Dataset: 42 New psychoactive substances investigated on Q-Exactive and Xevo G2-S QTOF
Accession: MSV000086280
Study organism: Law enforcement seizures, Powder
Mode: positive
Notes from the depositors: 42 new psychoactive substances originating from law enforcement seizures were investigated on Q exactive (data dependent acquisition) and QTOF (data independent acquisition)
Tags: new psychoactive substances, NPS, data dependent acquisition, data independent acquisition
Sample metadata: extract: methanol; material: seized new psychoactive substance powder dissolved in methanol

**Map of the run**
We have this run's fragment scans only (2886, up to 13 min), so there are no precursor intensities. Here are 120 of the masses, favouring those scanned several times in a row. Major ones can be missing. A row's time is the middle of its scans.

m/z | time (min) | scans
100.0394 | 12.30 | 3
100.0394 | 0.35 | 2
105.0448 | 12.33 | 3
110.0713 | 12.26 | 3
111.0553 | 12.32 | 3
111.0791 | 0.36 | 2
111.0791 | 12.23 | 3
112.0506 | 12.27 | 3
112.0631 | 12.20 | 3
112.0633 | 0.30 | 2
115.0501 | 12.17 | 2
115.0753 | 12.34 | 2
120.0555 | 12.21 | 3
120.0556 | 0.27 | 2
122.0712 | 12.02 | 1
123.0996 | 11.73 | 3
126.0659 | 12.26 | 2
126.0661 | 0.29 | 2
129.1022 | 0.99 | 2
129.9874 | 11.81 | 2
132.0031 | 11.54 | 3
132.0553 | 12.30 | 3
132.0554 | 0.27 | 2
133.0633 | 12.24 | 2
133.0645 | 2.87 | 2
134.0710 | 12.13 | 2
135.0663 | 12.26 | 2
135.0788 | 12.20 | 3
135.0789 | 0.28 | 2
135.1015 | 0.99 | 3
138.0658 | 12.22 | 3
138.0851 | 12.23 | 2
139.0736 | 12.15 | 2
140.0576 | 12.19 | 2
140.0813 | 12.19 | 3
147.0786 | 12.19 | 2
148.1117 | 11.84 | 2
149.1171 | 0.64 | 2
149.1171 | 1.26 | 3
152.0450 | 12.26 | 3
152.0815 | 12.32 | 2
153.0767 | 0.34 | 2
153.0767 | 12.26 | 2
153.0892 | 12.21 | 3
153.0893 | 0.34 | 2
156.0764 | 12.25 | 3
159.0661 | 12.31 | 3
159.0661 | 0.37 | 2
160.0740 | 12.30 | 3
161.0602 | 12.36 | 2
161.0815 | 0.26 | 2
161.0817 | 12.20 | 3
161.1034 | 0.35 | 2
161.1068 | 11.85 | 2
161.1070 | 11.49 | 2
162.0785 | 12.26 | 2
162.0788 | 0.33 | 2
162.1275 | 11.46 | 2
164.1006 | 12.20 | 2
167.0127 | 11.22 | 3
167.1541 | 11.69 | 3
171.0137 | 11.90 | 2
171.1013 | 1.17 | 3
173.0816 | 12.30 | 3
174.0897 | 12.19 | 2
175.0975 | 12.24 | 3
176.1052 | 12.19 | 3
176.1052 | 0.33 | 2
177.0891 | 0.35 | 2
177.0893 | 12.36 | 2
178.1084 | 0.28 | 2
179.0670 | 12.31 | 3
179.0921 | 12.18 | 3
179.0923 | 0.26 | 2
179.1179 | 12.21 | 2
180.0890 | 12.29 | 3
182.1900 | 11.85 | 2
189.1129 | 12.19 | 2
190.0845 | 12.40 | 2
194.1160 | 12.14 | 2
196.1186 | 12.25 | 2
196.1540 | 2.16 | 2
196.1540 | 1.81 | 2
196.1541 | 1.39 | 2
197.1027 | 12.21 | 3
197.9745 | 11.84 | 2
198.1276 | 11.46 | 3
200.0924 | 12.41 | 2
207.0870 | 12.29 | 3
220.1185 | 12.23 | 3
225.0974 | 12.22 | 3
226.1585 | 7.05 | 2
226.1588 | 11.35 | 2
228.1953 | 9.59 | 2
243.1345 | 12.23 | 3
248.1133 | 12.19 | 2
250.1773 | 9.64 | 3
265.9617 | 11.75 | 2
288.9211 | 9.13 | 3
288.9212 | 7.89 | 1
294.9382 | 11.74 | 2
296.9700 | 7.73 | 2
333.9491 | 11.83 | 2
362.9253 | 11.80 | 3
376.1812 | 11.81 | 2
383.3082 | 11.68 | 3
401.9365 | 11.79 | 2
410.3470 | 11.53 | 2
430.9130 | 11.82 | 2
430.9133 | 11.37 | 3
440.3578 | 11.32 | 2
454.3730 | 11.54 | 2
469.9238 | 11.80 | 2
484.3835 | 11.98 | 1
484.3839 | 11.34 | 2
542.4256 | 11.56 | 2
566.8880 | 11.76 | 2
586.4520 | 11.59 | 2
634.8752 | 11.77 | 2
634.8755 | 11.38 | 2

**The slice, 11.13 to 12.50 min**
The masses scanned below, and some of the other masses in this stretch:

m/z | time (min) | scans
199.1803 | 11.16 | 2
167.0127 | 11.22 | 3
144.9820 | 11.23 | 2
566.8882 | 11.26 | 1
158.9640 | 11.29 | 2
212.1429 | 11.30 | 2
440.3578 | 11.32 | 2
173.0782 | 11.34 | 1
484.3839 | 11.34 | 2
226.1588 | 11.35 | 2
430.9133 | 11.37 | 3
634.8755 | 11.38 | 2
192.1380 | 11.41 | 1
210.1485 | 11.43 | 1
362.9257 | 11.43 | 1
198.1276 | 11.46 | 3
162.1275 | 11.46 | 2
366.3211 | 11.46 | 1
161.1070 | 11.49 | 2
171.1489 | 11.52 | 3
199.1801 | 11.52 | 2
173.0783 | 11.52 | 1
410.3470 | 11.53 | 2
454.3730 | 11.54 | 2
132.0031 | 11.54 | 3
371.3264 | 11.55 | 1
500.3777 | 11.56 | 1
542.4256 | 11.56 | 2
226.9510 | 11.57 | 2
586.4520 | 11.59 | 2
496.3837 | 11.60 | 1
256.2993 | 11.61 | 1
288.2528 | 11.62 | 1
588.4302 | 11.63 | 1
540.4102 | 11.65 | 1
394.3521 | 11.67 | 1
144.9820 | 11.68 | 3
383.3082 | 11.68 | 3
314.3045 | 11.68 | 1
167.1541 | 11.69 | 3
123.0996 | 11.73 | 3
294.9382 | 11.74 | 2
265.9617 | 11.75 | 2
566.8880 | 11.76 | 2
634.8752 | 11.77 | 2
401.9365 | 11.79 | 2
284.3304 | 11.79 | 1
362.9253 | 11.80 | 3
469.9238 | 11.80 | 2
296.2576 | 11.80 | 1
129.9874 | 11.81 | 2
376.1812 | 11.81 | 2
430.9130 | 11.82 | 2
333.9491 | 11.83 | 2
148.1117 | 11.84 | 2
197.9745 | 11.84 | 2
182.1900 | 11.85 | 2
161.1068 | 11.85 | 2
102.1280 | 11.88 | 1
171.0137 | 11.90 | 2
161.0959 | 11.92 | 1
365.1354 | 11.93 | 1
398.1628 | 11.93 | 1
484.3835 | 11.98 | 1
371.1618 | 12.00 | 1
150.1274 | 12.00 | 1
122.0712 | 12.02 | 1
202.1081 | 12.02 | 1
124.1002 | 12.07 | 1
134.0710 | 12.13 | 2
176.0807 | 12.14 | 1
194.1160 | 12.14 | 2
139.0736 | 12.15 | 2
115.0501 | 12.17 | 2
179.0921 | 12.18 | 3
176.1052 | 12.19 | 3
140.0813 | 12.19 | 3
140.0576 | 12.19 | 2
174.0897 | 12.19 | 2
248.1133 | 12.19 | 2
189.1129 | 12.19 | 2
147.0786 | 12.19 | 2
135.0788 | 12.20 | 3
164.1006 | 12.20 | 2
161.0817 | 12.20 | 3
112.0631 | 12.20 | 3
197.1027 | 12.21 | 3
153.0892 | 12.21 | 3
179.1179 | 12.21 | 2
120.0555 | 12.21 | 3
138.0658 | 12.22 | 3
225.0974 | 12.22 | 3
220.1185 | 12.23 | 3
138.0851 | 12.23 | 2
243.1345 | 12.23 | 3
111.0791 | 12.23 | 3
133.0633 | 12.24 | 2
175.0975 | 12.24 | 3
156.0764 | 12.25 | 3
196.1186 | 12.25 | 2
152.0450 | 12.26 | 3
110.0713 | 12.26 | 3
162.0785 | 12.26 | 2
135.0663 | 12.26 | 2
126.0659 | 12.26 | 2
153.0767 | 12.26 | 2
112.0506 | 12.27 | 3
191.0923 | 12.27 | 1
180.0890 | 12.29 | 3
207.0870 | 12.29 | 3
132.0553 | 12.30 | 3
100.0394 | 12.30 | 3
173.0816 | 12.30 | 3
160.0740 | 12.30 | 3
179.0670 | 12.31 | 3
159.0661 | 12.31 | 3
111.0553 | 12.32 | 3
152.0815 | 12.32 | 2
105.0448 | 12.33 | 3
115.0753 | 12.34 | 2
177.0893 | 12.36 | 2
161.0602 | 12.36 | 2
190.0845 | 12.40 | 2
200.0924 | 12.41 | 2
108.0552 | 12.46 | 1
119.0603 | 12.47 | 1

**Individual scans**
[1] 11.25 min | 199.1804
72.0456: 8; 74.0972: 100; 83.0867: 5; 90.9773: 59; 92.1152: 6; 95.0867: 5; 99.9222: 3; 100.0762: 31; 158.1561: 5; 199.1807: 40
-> Tentative composition C11H23N2O+.
Fragment ions: m/z 72.0456 C3H6NO+; m/z 74.0972 C4H12N+; m/z 83.0867 C6H11+; m/z 95.0867 C7H11+; m/z 100.0762 C5H10NO+ (C6H13N lost); m/z 158.1561 C9H20NO+ (C2H3N lost); m/z 199.1807 precursor
Chance of each structure for C11H22N2O [M+H]+: 3-cyclohexyl-1,1-diethylurea, CCN(CC)C(=O)NC1CCCCC1 (0.49); not listed (0.51)

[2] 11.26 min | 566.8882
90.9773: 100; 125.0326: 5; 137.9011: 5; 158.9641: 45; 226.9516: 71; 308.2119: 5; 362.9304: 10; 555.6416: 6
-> Likely salt cluster ion.

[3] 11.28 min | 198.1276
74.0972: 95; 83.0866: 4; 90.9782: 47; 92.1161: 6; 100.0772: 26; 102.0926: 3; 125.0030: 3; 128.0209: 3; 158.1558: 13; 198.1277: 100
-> By mass alone: 74.0972 C4H12N+. Formula: undetermined. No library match.

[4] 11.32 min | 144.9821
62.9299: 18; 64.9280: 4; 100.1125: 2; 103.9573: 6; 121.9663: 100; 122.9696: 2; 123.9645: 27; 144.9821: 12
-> Likely inorganic or metal-containing ion.

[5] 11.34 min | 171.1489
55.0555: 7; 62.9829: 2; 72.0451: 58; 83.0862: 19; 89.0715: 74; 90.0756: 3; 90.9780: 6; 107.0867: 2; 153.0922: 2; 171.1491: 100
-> Likely 3-Cyclohexyl-1,1-dimethylurea, CN(C)C(=O)NC1CCCCC1 (C9H18N2O, [M+H]+).
Fragment ions: m/z 55.0555 C4H7+; m/z 72.0451 C3H6NO+ (C6H13N lost); m/z 83.0862 C6H11+ (*C1CCCCC1); m/z 89.0715 C3H9N2O+ (C6H10 lost); m/z 171.1491 precursor
Chance of each structure for C9H18N2O [M+H]+: 3-Cyclohexyl-1,1-dimethylurea, CN(C)C(=O)NC1CCCCC1 (0.72); not listed (0.28)

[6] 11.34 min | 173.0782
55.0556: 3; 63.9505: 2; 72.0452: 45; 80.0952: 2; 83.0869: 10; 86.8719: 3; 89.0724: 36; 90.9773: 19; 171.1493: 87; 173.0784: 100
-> Ion formula C6H14NaO4+; adduct and structure open. Another ion of the same compound would help confirm this. Much of the strong signal is not assigned to this ion.

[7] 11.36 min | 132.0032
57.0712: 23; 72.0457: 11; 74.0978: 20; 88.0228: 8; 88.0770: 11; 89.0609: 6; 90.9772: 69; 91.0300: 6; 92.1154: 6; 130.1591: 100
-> Formula: undetermined. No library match.

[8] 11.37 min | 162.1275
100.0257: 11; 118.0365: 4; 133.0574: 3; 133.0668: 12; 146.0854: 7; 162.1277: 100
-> Tentative composition C11H16N+. A better scan would help confirm this.

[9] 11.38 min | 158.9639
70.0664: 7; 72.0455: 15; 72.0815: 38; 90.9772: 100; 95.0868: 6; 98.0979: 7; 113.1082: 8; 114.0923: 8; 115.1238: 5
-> Formula: undetermined. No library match.

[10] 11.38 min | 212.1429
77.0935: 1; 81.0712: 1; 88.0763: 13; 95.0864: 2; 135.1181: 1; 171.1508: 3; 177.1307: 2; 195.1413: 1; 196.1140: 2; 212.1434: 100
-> Tentative composition C13H19NNa+. Another ion of the same compound would help confirm this.

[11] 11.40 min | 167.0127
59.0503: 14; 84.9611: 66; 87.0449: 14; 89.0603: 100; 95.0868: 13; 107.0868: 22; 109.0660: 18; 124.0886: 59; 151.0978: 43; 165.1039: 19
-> Probably not a sample metabolite as such: calcium adduct ion, CaC5H7N2O2+. A better scan would help confirm this.

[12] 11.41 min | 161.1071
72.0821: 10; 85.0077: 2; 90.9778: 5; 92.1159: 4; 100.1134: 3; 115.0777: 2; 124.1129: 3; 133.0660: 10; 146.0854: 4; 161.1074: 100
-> Tentative composition C10H13N2+. A better scan would help confirm this.

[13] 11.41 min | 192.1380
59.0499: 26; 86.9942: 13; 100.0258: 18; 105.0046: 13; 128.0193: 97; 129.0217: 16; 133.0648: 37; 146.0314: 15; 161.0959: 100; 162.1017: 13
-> Tentative composition C12H18NO+. Much of the strong signal is not assigned to this ion.

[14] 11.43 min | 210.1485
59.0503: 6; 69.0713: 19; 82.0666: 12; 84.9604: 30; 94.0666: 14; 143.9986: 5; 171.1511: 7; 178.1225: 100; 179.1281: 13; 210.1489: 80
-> Ion C12H20NO2+, likely [M+H]+ of C12H19NO2; structure open.
Fragment ions: m/z 59.0503 C3H7O+; m/z 69.0713 C5H9+; m/z 82.0666 C5H8N+; m/z 94.0666 C6H8N+; m/z 178.1225 C11H16NO+ (CH4O lost); m/z 210.1489 precursor

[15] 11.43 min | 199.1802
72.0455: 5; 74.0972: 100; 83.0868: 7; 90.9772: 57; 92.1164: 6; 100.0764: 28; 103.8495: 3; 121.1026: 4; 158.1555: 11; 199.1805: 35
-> Tentative composition C11H23N2O+.
Fragment ions: m/z 72.0455 C3H6NO+; m/z 74.0972 C4H12N+; m/z 83.0868 C6H11+; m/z 100.0764 C5H10NO+ (C6H13N lost); m/z 121.1026 C9H13+; m/z 158.1555 C9H20NO+ (C2H3N lost); m/z 199.1805 precursor
Chance of each structure for C11H22N2O [M+H]+: 3-cyclohexyl-1,1-diethylurea, CCN(CC)C(=O)NC1CCCCC1 (0.49); not listed (0.51)

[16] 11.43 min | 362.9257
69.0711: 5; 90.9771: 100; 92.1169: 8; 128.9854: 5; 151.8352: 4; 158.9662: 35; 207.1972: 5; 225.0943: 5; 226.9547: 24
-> Likely salt cluster ion.

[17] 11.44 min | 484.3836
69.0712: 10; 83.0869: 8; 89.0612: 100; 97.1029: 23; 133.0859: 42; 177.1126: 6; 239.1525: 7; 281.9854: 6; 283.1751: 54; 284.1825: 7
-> Ion C24H54NO8+, likely [M+NH4]+ of C24H50O8; structure open.
Fragment ions: m/z 69.0712 C5H9+; m/z 83.0869 C6H11+; m/z 89.0612 C4H9O2+; m/z 97.1029 C7H13+; m/z 133.0859 C6H13O3+; m/z 177.1126 C8H17O4+; m/z 283.1751 C12H27O7+
Chance of each structure for C24H50O8 [M+NH4]+: OCCCCCCCCCCCCOCCOCCOCCOCCOCCOCCO (0.26); CCCCCCCCCCC(O)COCCOCCOCCOCCOCCOCCO (0.06); not listed (0.68)

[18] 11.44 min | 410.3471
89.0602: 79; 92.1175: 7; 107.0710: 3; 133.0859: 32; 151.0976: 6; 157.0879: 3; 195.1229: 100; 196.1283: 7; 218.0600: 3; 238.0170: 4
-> Ion C21H48NO6+, likely [M+NH4]+ of C21H44O6; structure open.
Fragment ions: m/z 151.0976 C6H15O4+; m/z 195.1229 C8H19O5+

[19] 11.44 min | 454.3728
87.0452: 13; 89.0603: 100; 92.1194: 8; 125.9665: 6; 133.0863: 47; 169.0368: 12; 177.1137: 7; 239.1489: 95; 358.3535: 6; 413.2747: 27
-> Ion C23H52NO7+, likely [M+NH4]+ of C23H48O7; structure open.
Fragment ions: m/z 87.0452 C4H7O2+; m/z 89.0603 C4H9O2+; m/z 133.0863 C6H13O3+; m/z 177.1137 C8H17O4+; m/z 239.1489 C10H23O6+

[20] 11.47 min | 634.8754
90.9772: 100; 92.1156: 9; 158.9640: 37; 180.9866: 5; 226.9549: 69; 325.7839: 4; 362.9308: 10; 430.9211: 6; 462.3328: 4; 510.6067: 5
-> Likely salt cluster ion.

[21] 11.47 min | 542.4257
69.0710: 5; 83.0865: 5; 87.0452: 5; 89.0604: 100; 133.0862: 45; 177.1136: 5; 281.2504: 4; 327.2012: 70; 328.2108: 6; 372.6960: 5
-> Ion C27H60NO9+, likely [M+NH4]+ of C27H56O9; structure open.
Fragment ions: m/z 69.0710 C5H9+; m/z 83.0865 C6H11+; m/z 87.0452 C4H7O2+; m/z 89.0604 C4H9O2+; m/z 133.0862 C6H13O3+; m/z 177.1136 C8H17O4+; m/z 281.2504 C18H33O2+; m/z 327.2012 C14H31O8+
Chance of each structure for C27H56O9 [M+NH4]+: CCCCCCCCCCCOCCOCCOCCOCCOCCOCCOCCOCCO (0.13); not listed (0.87)

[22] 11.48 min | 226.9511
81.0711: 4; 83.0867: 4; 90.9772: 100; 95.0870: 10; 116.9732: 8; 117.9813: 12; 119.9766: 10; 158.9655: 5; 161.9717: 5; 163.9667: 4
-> Likely salt cluster ion.

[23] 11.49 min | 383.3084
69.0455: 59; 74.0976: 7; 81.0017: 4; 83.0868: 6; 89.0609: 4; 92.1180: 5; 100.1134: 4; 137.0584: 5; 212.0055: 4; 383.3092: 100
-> By mass alone: 100.1134 C6H14N+, 89.0609 C4H9O2+, 83.0868 C6H11+, 74.0976 C4H12N+, 69.0455 C3H5N2+. Formula: undetermined. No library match.

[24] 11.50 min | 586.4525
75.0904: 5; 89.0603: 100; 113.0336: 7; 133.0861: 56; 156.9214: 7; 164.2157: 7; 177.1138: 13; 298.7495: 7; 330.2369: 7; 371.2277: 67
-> Ion C29H64NO10+, likely [M+NH4]+ of C29H60O10; structure open.
Fragment ions: m/z 89.0603 C4H9O2+; m/z 133.0861 C6H13O3+; m/z 177.1138 C8H17O4+; m/z 371.2277 C16H35O9+

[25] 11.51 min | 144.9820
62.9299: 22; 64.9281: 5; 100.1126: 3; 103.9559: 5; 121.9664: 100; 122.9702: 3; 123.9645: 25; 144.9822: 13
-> Likely inorganic or metal-containing ion.

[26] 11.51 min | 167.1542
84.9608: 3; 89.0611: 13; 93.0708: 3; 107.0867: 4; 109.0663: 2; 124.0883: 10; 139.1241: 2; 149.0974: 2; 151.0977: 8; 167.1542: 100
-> Precursor loses C2H4 to 139.1241. By mass alone: 139.1241 C8H15N2+, 107.0867 C8H11+, 93.0708 C7H9+. Formula: undetermined. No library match.

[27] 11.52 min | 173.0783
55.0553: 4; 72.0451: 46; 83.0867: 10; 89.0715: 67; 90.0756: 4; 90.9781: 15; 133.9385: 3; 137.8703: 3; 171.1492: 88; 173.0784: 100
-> Tentative composition C6H14NaO4+. Another ion of the same compound would help confirm this. Much of the strong signal is not assigned to this ion.

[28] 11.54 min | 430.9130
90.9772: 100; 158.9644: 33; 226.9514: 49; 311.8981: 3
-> Likely salt cluster ion.

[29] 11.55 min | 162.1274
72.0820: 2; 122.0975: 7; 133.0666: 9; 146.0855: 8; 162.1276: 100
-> Tentative composition C11H16N+. A better scan would help confirm this.

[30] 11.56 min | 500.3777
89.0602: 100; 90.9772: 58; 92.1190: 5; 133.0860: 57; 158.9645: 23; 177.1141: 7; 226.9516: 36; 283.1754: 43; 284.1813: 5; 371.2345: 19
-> Ion C24H54NO9+, likely [M+NH4]+ of C24H50O9; structure open. Likely class: Organooxygen compounds.
Fragment ions: m/z 89.0602 C4H9O2+; m/z 133.0860 C6H13O3+; m/z 177.1141 C8H17O4+; m/z 283.1754 C12H27O7+

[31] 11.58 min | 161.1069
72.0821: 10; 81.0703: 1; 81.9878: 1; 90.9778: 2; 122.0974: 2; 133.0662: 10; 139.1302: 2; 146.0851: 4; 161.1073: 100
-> Tentative composition C10H13N2+.
Fragment ions: m/z 72.0821 C4H10N+ (C6H3N lost); m/z 81.0703 C6H9+ (C4H4N2 lost); m/z 122.0974 C8H12N+ (C2HN lost); m/z 161.1073 precursor

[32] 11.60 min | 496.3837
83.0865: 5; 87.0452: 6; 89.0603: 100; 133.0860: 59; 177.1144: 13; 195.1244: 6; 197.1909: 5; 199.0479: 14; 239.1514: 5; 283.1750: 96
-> Ion C25H54NO8+, likely [M+NH4]+ of C25H50O8; structure open.
Fragment ions: m/z 83.0865 C6H11+; m/z 87.0452 C4H7O2+; m/z 89.0603 C4H9O2+; m/z 133.0860 C6H13O3+; m/z 177.1144 C8H17O4+; m/z 195.1244 C8H19O5+; m/z 197.1909 C13H25O+; m/z 239.1514 C10H23O6+; m/z 283.1750 C12H27O7+

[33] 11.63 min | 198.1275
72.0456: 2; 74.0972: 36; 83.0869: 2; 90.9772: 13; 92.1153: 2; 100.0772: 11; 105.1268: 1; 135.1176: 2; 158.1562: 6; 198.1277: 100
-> By mass alone: 135.1176 C10H15+, 83.0869 C6H11+, 74.0972 C4H12N+. Formula: undetermined. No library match.

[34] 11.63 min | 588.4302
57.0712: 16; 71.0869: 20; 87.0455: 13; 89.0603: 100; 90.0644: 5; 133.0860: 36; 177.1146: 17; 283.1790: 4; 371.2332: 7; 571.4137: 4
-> Ion C28H62NO11+, likely [M+NH4]+ of C28H58O11; structure open. Likely class: Organooxygen compounds.
Fragment ions: m/z 57.0712 C4H9+; m/z 71.0869 C5H11+; m/z 87.0455 C4H7O2+; m/z 89.0603 C4H9O2+; m/z 133.0860 C6H13O3+
Chance of each structure for C28H58O11 [M+NH4]+: CCCCCCCCOCCOCCOCCOCCOCCOCCOCCOCCOCCOCCO (0.50); CCCCC(CC)COCCOCCOCCOCCOCCOCCOCCOCCOCCOCCO (0.06); not listed (0.44)

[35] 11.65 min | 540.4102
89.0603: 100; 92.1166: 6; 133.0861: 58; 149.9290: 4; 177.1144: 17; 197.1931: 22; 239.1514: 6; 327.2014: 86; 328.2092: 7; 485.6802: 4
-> Ion C27H58NO9+, likely [M+NH4]+ of C27H54O9; structure open. Likely class: Carboxylic acids and derivatives.
Fragment ions: m/z 89.0603 C4H9O2+; m/z 133.0861 C6H13O3+; m/z 177.1144 C8H17O4+; m/z 239.1514 C10H23O6+; m/z 327.2014 C14H31O8+
Chance of each structure for C27H54O9 [M+NH4]+: CCCCCCCCCCCCCOCCOCCOCCOCCOCCOCCOCC(=O)O (0.27); CCCCCCCCCCCCCOC(=O)COCCOCCOCCOCCOCCOCCO (in silico) (0.03); not listed (0.70)

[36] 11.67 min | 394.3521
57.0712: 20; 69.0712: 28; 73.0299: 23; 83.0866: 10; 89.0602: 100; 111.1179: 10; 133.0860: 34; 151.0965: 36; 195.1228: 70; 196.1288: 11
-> Ion C21H48NO5+, likely [M+NH4]+ of C21H44O5; structure open. Likely class: Organooxygen compounds.
Fragment ions: m/z 57.0712 C4H9+; m/z 69.0712 C5H9+; m/z 73.0299 C3H5O2+; m/z 83.0866 C6H11+; m/z 111.1179 C8H15+; m/z 151.0965 C6H15O4+; m/z 195.1228 C8H19O5+
Chance of each structure for C21H44O5 [M+NH4]+: 2-[2-[2-(2-tridecoxyethoxy)ethoxy]ethoxy]ethanol, CCCCCCCCCCCCCOCCOCCOCCOCCO (0.13); 2-[2-[2-(2-tridecan-7-yloxyethoxy)ethoxy]ethoxy]ethanol, CCCCCCC(CCCCCC)OCCOCCOCCOCCO (0.06); CCCCCCCCCCCC(C)OCCOCCOCCOCCO (in silico) (0.04); not listed (0.77)

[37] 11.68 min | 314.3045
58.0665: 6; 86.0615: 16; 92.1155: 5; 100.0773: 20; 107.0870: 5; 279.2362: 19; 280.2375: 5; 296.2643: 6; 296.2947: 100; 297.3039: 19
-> Ion C19H40NO2+, likely [M+H]+ of C19H39NO2; structure open.
Fragment ions: m/z 58.0665 C3H8N+; m/z 86.0615 C4H8NO+; m/z 100.0773 C5H10NO+; m/z 107.0870 C8H11+; m/z 296.2947 C19H38NO+ (H2O lost)

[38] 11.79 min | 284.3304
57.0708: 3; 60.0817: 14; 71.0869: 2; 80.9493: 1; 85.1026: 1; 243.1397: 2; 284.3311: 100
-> Ion C19H42N+, likely [M]+ of C19H42N; structure open.
Fragment ions: m/z 57.0708 C4H9+; m/z 60.0817 C3H10N+; m/z 71.0869 C5H11+; m/z 85.1026 C6H13+; m/z 284.3311 precursor
Chance of each structure for C19H42N [M]+: cetrimonium, CCCCCCCCCCCCCCCC[N+](C)(C)C (0.17); not listed (0.83)

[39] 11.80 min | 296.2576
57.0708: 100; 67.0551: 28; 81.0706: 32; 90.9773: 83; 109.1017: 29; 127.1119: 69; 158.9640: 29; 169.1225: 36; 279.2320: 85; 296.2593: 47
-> Ion formula C18H34NO2+; adduct and structure open.
Fragment ions: m/z 57.0708 C4H9+; m/z 67.0551 C5H7+; m/z 81.0706 C6H9+; m/z 109.1017 C8H13+; m/z 127.1119 C8H15O+; m/z 169.1225 C10H17O2+; m/z 279.2320 C18H31O2+ (NH3 lost); m/z 296.2593 precursor

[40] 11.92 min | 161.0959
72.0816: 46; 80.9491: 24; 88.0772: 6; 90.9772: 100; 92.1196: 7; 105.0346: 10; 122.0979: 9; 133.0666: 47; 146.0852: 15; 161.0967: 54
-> Precursor loses C4H8 to 105.0346. Formula: undetermined. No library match.

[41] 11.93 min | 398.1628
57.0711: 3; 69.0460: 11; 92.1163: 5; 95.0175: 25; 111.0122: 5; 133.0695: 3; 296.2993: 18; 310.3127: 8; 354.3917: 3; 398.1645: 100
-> By mass alone: 69.0460 C3H5N2+, 57.0711 C4H9+. Formula: undetermined. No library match.

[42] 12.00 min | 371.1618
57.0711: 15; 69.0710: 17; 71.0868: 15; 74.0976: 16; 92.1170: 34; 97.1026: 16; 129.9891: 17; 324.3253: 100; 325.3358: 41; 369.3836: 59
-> By mass alone: 97.1026 C7H13+, 74.0976 C4H12N+, 71.0868 C5H11+, 69.0710 C5H9+, 57.0711 C4H9+. Formula: undetermined. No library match.

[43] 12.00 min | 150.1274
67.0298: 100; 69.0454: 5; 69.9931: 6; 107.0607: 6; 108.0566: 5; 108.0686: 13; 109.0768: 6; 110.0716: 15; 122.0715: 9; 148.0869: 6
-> Tentative composition C10H16N+. Much of the strong signal is not assigned to this ion.

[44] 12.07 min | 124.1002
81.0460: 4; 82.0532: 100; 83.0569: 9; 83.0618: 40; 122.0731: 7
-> Precursor loses C3H6 to 82.0532. By mass alone: 83.0618 C4H7N2+. Formula: undetermined. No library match.

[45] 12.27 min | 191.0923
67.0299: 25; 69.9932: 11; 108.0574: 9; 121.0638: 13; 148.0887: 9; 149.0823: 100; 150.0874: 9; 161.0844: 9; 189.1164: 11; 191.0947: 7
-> Ion C9H11N4O+, likely [M+H]+ of C9H10N4O; structure open.
Fragment ions: m/z 67.0299 C3H3N2+; m/z 148.0887 C8H10N3+ (HNCO lost); m/z 149.0823 C7H9N4+ (C2H2O lost); m/z 191.0947 precursor

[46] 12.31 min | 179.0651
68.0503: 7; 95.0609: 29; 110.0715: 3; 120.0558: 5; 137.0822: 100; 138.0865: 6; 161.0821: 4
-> By mass alone: 95.0609 C5H7N2+, 68.0503 C4H6N+. Formula: undetermined. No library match.

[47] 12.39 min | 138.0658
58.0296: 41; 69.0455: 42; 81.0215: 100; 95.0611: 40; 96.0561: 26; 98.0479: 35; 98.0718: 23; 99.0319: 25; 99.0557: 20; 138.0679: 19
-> Ion formula C6H8N3O+; adduct and structure open.
Fragment ions: m/z 58.0296 C2H4NO+ (C4H4N2 lost); m/z 69.0455 C3H5N2+ (C3H3NO lost); m/z 95.0611 C5H7N2+ (HNCO lost); m/z 96.0561 C4H6N3+ (C2H2O lost); m/z 99.0557 C4H7N2O+ (C2HN lost); m/z 138.0679 precursor

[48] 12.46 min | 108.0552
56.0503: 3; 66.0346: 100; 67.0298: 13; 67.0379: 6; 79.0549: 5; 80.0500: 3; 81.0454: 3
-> Ion formula C5H6N3+; adduct and structure open.
Fragment ions: m/z 66.0346 C4H4N+ (CH2N2 lost); m/z 67.0298 C3H3N2+ (C2H3N lost)

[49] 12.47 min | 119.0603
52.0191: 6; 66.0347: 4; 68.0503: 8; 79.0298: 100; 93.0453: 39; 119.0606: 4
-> Tentative composition C7H7N2+.
Fragment ions: m/z 52.0191 C3H2N+ (C4H5N lost); m/z 79.0298 C4H3N2+ (C3H4 lost); m/z 93.0453 C5H5N2+ (C2H2 lost); m/z 119.0606 precursor

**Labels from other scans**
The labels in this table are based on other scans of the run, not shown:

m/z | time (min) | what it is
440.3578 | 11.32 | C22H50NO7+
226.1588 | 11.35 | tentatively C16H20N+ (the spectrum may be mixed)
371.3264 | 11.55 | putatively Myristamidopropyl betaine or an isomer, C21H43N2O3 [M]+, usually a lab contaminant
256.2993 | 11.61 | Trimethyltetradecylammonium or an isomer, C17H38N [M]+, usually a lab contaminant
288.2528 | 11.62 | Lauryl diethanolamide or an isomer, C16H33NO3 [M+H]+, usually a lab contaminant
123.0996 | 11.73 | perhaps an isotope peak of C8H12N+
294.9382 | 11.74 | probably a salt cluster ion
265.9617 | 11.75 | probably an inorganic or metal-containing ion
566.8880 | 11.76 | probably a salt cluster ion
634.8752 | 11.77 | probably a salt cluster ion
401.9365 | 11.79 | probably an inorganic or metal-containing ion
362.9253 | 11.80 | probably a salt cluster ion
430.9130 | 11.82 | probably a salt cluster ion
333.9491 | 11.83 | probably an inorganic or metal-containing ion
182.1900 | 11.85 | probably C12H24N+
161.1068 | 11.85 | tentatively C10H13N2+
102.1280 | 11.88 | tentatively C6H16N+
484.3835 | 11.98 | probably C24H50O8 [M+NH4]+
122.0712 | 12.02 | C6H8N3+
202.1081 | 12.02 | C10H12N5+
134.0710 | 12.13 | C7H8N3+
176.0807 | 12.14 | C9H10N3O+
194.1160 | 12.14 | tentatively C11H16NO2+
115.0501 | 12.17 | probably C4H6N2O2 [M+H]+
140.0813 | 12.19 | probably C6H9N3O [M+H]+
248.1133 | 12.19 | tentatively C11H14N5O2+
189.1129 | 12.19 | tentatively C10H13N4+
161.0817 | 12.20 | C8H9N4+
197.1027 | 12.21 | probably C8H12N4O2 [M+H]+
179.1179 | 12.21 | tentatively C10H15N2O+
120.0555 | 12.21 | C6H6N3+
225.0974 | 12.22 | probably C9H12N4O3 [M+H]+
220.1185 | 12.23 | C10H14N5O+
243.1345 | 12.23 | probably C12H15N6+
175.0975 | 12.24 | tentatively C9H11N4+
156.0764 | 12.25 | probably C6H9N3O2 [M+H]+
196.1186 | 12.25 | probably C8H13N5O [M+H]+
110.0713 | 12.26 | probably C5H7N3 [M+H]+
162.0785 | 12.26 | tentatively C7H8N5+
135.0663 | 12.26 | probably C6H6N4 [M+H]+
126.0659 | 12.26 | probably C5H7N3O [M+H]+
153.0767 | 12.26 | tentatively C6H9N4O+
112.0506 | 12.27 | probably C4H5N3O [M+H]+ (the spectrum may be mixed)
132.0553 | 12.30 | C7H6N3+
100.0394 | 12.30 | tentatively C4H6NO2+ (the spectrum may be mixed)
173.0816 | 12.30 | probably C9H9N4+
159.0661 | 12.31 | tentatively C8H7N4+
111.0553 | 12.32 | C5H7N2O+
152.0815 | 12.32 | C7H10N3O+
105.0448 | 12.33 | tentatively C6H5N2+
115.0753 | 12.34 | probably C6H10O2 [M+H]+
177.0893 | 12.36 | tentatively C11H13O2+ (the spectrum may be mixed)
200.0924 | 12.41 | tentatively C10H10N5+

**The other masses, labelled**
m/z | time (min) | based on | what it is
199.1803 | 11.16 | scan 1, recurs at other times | tentatively C11H23N2O+ (perhaps background, or a peak's tail)
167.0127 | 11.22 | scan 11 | probably a calcium adduct ion
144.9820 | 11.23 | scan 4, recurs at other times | probably an inorganic or metal-containing ion (perhaps background, or a peak's tail)
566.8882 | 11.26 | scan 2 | probably a salt cluster ion
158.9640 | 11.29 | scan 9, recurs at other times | not assigned (perhaps background, or a peak's tail)
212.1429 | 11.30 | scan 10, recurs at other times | tentatively C13H19NNa+ (perhaps background, or a peak's tail)
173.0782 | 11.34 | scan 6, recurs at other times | probably C6H14NaO4+ (the spectrum may be mixed) (perhaps background, or a peak's tail)
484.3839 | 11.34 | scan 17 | probably C24H50O8 [M+NH4]+
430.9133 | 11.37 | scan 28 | probably a salt cluster ion
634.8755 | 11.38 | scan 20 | probably a salt cluster ion
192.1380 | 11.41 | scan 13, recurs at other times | tentatively C12H18NO+ (the spectrum may be mixed) (perhaps background, or a peak's tail)
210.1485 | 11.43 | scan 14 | probably C12H19NO2 [M+H]+
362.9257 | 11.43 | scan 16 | probably a salt cluster ion
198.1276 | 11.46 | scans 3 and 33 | not assigned
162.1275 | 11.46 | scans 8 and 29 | tentatively C11H16N+
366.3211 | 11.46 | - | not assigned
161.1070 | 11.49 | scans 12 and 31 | tentatively C10H13N2+
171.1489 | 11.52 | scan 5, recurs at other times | likely 3-Cyclohexyl-1,1-dimethylurea, C9H18N2O [M+H]+ (perhaps background, or a peak's tail)
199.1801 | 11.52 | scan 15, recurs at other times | tentatively C11H23N2O+ (perhaps background, or a peak's tail)
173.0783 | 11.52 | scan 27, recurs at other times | tentatively C6H14NaO4+ (the spectrum may be mixed) (perhaps background, or a peak's tail)
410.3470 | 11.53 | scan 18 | probably C21H44O6 [M+NH4]+
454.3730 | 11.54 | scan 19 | probably C23H48O7 [M+NH4]+
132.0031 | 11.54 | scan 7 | not assigned
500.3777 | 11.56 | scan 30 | probably C24H50O9 [M+NH4]+
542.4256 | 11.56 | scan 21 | probably C27H56O9 [M+NH4]+
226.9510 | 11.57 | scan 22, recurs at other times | probably a salt cluster ion (perhaps background, or a peak's tail)
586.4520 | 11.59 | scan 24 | probably C29H60O10 [M+NH4]+
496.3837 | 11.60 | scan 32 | probably C25H50O8 [M+NH4]+, in a PEG-type series, so probably a contaminant
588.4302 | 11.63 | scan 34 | probably C28H58O11 [M+NH4]+
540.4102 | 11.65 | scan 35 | probably C27H54O9 [M+NH4]+, in a PEG-type series, so probably a contaminant
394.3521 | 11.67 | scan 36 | probably C21H44O5 [M+NH4]+
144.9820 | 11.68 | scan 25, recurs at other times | probably an inorganic or metal-containing ion (perhaps background, or a peak's tail)
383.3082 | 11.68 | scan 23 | not assigned
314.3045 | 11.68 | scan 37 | probably C19H39NO2 [M+H]+
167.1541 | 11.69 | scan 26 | not assigned
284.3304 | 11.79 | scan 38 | probably C19H42N [M]+
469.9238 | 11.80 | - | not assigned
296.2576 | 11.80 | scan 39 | C18H34NO2+
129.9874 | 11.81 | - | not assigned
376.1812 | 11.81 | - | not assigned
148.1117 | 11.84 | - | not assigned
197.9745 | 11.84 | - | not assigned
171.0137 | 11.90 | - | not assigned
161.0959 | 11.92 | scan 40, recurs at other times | not assigned (perhaps background, or a peak's tail)
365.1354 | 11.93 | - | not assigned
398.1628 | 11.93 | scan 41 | not assigned
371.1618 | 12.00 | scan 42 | not assigned
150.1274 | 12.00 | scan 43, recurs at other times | tentatively C10H16N+ (the spectrum may be mixed) (perhaps background, or a peak's tail)
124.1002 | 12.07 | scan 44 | not assigned
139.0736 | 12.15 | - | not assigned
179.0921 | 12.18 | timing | probably [M+H-NH3]+ of the molecule that gives 196.1186 (C8H13N5O)
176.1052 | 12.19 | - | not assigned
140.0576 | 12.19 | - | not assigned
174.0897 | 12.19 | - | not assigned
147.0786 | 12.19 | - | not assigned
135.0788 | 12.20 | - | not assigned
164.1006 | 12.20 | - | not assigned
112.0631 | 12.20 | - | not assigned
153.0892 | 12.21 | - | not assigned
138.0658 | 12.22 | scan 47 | C6H8N3O+
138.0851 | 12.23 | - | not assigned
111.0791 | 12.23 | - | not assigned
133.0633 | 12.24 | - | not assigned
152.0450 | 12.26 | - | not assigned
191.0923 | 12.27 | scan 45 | probably C9H10N4O [M+H]+
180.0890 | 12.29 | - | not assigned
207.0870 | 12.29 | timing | probably [M+H-H2O]+ of the molecule that gives 225.0974 (C9H12N4O3)
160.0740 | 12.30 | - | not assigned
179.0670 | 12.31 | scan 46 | not assigned
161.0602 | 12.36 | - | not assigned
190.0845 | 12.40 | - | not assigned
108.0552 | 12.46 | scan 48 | C5H6N3+
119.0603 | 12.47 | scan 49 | tentatively C7H7N2+

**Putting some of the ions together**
- At 12.22 min, 2 masses probably come from one molecule, C9H12N4O3: 225.0974 [M+H]+ and 207.0870 [M+H-H2O]+.
- At 12.25 min, 2 masses probably come from one molecule, C8H13N5O: 196.1186 [M+H]+ and 179.0921 [M+H-NH3]+.